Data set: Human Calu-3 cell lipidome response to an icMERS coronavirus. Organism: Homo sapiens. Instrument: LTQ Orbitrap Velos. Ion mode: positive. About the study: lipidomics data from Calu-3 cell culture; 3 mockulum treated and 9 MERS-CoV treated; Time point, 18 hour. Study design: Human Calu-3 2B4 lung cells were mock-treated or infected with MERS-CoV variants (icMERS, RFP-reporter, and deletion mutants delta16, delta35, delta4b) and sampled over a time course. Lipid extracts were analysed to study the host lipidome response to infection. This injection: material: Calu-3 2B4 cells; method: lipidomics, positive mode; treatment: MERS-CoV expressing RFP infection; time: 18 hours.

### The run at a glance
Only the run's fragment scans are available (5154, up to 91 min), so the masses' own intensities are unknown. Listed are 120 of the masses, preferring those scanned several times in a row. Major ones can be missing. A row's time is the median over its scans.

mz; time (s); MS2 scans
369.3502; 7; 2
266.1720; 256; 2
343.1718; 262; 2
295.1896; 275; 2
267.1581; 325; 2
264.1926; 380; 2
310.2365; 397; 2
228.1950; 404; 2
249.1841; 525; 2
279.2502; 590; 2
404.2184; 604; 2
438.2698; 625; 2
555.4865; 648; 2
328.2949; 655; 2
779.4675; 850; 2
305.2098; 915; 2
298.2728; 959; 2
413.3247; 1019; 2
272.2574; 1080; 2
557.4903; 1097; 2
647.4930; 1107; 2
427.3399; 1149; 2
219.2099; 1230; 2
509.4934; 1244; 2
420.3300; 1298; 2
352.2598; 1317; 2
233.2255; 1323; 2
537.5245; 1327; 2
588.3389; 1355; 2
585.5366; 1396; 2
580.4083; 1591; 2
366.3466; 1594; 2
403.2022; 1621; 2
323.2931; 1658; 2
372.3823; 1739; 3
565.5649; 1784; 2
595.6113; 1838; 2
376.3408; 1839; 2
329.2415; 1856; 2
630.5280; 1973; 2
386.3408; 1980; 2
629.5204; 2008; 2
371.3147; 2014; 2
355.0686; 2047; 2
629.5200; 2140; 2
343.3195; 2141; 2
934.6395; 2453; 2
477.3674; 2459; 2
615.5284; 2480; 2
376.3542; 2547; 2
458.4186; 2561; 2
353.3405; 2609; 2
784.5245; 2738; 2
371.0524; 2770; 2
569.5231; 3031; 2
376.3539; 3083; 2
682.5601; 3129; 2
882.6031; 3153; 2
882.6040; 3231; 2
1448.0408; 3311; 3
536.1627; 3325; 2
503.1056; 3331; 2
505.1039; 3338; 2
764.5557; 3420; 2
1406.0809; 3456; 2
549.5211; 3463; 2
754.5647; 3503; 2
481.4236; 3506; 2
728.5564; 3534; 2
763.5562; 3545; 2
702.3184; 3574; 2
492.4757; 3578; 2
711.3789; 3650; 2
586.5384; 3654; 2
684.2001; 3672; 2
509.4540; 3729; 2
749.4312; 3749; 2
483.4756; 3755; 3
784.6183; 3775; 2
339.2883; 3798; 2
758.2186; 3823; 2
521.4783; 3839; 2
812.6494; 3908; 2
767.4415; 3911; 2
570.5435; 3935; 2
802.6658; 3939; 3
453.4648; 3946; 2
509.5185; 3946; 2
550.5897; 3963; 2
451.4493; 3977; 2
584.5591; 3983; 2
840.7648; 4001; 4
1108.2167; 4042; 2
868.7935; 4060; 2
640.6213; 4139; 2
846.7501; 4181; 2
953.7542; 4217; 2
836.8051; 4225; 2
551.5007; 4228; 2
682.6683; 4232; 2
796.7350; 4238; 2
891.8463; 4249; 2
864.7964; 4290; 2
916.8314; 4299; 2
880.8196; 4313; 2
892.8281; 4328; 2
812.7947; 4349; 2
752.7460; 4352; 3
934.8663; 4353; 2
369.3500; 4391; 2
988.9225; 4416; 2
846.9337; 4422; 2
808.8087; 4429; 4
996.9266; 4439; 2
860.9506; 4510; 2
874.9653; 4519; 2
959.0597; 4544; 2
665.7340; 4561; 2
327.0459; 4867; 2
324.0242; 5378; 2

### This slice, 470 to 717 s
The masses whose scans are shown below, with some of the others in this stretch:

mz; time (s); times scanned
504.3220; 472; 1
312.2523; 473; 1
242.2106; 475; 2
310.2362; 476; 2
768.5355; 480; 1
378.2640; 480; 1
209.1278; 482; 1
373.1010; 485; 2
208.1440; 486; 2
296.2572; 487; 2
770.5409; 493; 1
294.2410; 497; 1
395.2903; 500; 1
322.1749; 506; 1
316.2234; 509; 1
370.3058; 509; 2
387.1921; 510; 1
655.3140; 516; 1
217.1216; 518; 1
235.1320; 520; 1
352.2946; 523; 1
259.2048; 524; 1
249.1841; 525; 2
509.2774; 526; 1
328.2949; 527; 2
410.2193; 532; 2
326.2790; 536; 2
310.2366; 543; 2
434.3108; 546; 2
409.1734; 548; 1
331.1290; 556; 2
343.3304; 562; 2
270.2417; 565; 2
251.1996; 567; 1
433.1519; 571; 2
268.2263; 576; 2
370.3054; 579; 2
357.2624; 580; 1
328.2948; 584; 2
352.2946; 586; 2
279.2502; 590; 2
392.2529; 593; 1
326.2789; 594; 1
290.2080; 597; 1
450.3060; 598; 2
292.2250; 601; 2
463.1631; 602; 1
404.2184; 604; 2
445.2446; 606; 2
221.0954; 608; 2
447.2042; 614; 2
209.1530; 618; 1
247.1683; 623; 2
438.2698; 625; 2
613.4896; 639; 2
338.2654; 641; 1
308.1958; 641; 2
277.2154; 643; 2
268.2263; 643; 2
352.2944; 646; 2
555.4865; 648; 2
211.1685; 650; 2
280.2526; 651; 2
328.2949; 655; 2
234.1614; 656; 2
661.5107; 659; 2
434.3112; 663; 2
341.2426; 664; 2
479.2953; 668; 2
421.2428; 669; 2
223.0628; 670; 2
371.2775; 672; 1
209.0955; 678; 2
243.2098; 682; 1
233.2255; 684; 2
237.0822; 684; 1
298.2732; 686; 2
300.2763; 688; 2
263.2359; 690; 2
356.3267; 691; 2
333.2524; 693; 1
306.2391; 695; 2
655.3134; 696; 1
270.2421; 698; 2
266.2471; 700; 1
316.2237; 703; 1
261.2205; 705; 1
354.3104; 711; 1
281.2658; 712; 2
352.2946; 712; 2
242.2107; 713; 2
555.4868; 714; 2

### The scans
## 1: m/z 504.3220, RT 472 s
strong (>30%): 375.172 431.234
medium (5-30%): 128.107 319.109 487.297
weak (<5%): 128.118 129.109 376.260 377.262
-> Best ion formula, uncertain: C29H47NO4P+.
Assigned peaks: 319.109: C17H20O4P+; 375.172: C21H28O4P+; 431.234: C25H36O4P+; 487.297: C29H44O4P+
Candidates for C29H43O4P [M+NH4]+, with the chance of each: CC(C)(C)c1cc2c(c(C(C)(C)C)c1)OP(=O)(O)Oc1c(cc(C(C)(C)C)cc1C(C)(C)C)C2: 0.47; none of these: 0.53

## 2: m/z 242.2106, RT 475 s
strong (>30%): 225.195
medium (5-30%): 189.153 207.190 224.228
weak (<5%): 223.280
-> The ion is C14H28NO2+. Much of the strong signal is not assigned to this ion.

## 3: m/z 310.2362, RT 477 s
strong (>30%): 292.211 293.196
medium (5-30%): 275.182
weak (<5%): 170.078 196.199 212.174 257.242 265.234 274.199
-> The ion is C18H32NO3+. This scan alone may not settle the call. Much of the strong signal is not assigned to this ion.

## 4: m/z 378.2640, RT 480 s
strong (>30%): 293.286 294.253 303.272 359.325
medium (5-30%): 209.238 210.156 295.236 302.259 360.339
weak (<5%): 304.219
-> Best ion formula, uncertain: C23H32N5+. This ion alone may not settle the call.

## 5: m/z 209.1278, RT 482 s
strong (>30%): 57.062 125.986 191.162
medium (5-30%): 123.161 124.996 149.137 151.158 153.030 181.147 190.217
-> The ion is C11H17N2O2+. This scan alone may not settle the call. Much of the strong signal is not assigned to this ion.

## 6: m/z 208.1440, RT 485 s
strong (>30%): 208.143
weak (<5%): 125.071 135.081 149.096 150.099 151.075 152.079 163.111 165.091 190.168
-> Ion C11H18N3O+, likely [M+H]+ of C11H17N3O; structure open.

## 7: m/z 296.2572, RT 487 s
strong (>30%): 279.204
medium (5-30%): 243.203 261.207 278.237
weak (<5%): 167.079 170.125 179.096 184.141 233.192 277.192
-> Best ion formula, uncertain: C18H34NO2+. Much of the strong signal is not assigned to this ion.

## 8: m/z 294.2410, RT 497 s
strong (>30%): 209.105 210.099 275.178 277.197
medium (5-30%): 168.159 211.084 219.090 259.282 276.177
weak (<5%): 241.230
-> Best ion formula, uncertain: C18H32NO2+. Much of the strong signal is not assigned to this ion.

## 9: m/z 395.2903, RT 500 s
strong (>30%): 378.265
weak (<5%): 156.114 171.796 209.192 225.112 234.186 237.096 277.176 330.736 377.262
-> Best ion formula, uncertain: C23H35N6+. This scan alone may not settle the call.
Assigned peaks: 378.265: C23H32N5+

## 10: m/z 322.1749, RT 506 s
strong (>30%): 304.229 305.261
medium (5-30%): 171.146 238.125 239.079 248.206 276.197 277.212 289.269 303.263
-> Best ion formula, uncertain: C16H24N3O4+. This scan alone may not settle the call. Much of the strong signal is not assigned to this ion.

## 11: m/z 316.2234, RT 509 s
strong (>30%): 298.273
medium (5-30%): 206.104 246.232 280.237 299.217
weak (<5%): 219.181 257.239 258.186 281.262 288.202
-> The ion is C18H31NNaO2+. This ion alone may not settle the call. Much of the strong signal is not assigned to this ion.

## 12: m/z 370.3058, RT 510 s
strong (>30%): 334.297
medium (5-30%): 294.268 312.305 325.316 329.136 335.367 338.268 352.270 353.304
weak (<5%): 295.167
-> Best ion formula, uncertain: C20H40N3O3+. This scan alone may not settle the call. Much of the strong signal is not assigned to this ion.

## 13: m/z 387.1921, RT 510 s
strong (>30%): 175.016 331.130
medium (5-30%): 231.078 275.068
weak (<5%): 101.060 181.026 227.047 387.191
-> Precursor loses C4H8 to 331.130. Tentative formulas, best first: C19H32O6P+ 0.42. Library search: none.

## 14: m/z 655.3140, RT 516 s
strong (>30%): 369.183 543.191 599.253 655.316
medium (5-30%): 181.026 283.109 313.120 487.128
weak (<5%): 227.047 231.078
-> Precursor loses C4H8 to 599.253. Tentative formulas, best first: C40H44N2NaO5+ 0.18. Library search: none.

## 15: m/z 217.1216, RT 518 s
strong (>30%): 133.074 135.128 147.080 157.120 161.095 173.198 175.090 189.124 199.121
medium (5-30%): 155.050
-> The ion is C14H17O2+. This scan alone may not settle the call. Much of the strong signal is not assigned to this ion.

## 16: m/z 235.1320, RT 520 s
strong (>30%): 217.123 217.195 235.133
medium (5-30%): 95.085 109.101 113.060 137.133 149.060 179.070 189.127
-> Ion C14H19O3+, likely [M+H]+ of C14H18O3; structure open.
Assigned peaks: 95.085: C7H11+; 109.101: C8H13+; 113.060: C6H9O2+; 137.133: C10H17+; 149.060: C9H9O2+; 179.070: C10H11O3+; 189.127: C13H17O+; 217.123: C14H17O2+; 235.133: C14H19O3+ (precursor)

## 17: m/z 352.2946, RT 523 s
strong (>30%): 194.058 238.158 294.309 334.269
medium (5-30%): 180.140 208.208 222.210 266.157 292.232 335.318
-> Best ion formula, uncertain: C20H38N3O2+. This scan alone may not settle the call. Much of the strong signal is not assigned to this ion.

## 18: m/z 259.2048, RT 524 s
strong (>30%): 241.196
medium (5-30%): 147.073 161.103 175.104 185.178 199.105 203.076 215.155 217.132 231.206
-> The ion is C18H27O+. Much of the strong signal is not assigned to this ion.

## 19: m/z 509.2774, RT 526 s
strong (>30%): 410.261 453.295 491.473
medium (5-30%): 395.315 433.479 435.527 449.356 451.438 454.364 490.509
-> The ion is C29H43NaO4P+. This ion alone may not settle the call.

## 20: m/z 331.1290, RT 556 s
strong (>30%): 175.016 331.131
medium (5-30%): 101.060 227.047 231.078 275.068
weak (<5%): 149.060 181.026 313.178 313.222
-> Best ion formula, uncertain: C15H24O6P+.
Assigned peaks: 101.060: C5H9O2+; 175.016: C6H8O4P+; 227.047: C10H12O4P+; 231.078: C10H16O4P+; 275.068: C11H16O6P+; 331.131: C15H24O6P+ (precursor)
Candidates for C15H23O6P [M+H]+, with the chance of each: CCCCOP(=O)(OCC1(CO)COC1)Oc1ccccc1 (in silico): 0.15; none of these: 0.85

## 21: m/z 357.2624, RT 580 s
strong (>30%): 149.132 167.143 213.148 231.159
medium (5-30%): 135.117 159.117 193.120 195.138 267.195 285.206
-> Tentative formulas, best first: C20H37O5+ 0.82. The first would be C20H36O5 as [M+H]+. If C20H37O5+: fragments: 285.206 C16H29O4+, 267.195 C16H27O3+, 231.159 C12H23O4+, 213.148 C12H21O3+, 195.138 C12H19O2+, 167.143 C11H19O+, 159.117 C12H15+, 149.132 C11H17+, 135.117 C10H15+. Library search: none.

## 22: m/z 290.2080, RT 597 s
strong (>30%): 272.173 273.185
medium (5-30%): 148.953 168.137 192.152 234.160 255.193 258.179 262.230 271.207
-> The ion is C16H29NNaO2+. This ion alone may not settle the call.

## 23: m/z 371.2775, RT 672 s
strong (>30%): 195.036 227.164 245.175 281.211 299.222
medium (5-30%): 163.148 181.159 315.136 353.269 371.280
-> Precursor loses H2O to 353.269. Tentative formulas, best first: C21H39O5+ 0.88. The first would be C21H38O5 as [M+H]+. If C21H39O5+: assigned product ions: 353.269 C21H37O4+, 299.222 C17H31O4+, 281.211 C17H29O3+, 245.175 C13H25O4+, 227.164 C13H23O3+, 181.159 C12H21O+, 163.148 C12H19+. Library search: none.

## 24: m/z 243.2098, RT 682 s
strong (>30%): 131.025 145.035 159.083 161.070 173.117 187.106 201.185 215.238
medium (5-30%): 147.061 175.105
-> No confident formula. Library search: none.

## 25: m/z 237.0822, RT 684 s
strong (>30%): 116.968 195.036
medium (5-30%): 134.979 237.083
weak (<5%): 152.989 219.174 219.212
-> Reads as inorganic or metal-containing ion.

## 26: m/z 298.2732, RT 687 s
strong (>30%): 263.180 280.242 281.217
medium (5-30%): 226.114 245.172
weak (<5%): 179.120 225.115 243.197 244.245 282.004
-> The ion is C18H36NO2+. This scan alone may not settle the call. Much of the strong signal is not assigned to this ion.

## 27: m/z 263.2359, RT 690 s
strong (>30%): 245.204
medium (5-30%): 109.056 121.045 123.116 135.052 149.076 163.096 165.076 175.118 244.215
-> The ion is C18H31O+. This scan alone may not settle the call. Much of the strong signal is not assigned to this ion.

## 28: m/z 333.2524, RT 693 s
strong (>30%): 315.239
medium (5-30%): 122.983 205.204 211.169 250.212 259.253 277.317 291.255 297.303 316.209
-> Ion C20H33N2O2+, likely [M+H]+ of C20H32N2O2; structure open.

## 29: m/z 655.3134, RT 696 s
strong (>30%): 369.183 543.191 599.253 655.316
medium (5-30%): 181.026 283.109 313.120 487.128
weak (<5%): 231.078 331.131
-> Precursor loses C4H8 to 599.253. Tentative formulas, best first: C33H53O9P2+ 0.28; C40H44N2NaO5+ 0.21. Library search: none.

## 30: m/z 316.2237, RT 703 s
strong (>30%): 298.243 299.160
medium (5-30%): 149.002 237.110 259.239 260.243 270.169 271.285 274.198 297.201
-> Best ion formula, uncertain: C18H31NNaO2+. This ion alone may not settle the call. Much of the strong signal is not assigned to this ion.

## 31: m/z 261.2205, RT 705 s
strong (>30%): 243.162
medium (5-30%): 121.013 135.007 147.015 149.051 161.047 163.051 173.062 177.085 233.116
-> The ion is C18H29O+. This ion alone may not settle the call. Much of the strong signal is not assigned to this ion.

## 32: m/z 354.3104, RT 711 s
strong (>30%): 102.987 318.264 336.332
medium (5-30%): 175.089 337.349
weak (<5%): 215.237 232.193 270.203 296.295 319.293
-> Reads as siloxane background ion. This scan alone may not settle the call.

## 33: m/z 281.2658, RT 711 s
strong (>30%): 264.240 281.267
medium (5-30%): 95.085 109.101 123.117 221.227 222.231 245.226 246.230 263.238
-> The ion is C18H34NO+. The selected precursor is its M+1 isotope peak.

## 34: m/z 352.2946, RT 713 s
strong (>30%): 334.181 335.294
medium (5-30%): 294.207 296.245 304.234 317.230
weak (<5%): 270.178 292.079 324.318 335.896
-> Best ion formula, uncertain: C20H38N3O2+.
Assigned peaks: 335.294: C20H37N3O+•

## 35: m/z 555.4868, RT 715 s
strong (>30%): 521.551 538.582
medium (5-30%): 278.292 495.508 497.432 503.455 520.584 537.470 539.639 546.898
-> Best ion formula, uncertain: C36H63N2O2+. This ion alone may not settle the call. Much of the strong signal is not assigned to this ion.

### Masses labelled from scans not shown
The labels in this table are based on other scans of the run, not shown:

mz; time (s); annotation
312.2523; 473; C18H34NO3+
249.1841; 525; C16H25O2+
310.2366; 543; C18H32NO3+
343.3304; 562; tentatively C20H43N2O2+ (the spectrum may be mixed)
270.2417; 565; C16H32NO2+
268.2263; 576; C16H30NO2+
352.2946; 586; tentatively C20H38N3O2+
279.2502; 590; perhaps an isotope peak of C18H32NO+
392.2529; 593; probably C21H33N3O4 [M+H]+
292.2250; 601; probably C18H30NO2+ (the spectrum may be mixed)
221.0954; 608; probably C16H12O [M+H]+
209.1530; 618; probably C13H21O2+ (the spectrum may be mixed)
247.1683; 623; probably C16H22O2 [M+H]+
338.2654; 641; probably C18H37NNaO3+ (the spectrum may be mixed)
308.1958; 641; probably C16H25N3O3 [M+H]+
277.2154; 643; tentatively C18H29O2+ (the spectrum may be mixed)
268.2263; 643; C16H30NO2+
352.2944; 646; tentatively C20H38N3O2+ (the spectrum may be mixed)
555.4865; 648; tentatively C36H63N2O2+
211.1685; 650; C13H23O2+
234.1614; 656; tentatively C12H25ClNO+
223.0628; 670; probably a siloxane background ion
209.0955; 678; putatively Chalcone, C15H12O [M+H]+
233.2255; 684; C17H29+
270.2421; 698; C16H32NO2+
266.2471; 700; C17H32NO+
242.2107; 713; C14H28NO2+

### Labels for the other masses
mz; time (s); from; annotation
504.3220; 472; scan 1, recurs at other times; tentatively C29H47NO4P+ (perhaps background, or a peak's tail)
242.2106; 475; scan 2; probably C14H28NO2+ (the spectrum may be mixed)
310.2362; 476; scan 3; probably C18H32NO3+ (the spectrum may be mixed)
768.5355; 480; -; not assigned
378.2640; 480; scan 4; tentatively C23H32N5+
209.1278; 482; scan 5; probably C11H17N2O2+ (the spectrum may be mixed)
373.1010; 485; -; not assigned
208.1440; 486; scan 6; probably C11H17N3O [M+H]+
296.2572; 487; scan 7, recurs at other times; tentatively C18H34NO2+ (the spectrum may be mixed) (perhaps background, or a peak's tail)
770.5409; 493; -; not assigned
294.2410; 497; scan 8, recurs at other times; tentatively C18H32NO2+ (the spectrum may be mixed) (perhaps background, or a peak's tail)
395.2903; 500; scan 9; tentatively C23H35N6+
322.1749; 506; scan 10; tentatively C16H24N3O4+ (the spectrum may be mixed)
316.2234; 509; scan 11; probably C18H31NNaO2+ (the spectrum may be mixed)
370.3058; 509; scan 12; tentatively C20H40N3O3+ (the spectrum may be mixed)
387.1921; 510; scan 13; not assigned
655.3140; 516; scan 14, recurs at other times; not assigned (perhaps background, or a peak's tail)
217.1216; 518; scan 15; probably C14H17O2+ (the spectrum may be mixed)
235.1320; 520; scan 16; probably C14H18O3 [M+H]+
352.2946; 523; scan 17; tentatively C20H38N3O2+ (the spectrum may be mixed)
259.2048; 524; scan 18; probably C18H27O+ (the spectrum may be mixed)
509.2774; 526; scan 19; probably C29H43NaO4P+
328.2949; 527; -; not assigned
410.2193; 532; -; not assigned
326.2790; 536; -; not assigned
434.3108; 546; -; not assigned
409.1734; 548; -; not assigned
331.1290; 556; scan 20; tentatively C15H24O6P+
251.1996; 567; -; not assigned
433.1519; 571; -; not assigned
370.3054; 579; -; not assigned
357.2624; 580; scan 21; not assigned
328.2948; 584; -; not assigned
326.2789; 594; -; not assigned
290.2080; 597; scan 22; probably C16H29NNaO2+
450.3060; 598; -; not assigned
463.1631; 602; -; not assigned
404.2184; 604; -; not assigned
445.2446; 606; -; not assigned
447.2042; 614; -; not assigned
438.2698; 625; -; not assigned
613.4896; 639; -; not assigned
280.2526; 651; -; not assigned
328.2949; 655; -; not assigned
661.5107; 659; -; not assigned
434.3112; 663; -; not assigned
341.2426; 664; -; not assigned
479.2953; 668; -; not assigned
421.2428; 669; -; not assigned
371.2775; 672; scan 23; not assigned
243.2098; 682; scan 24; not assigned
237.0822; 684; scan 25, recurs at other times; probably an inorganic or metal-containing ion (perhaps background, or a peak's tail)
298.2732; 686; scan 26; probably C18H36NO2+ (the spectrum may be mixed)
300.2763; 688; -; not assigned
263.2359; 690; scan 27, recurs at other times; probably C18H31O+ (the spectrum may be mixed) (perhaps background, or a peak's tail)
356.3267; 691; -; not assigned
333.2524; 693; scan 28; probably C20H32N2O2 [M+H]+
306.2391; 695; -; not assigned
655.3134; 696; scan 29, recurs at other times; not assigned (perhaps background, or a peak's tail)
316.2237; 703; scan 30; tentatively C18H31NNaO2+ (the spectrum may be mixed)
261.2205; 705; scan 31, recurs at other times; probably C18H29O+ (the spectrum may be mixed) (perhaps background, or a peak's tail)
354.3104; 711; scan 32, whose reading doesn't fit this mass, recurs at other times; not assigned (perhaps background, or a peak's tail)
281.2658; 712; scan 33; perhaps an isotope peak of C18H34NO+
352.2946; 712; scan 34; tentatively C20H38N3O2+
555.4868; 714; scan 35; tentatively C36H63N2O2+ (the spectrum may be mixed)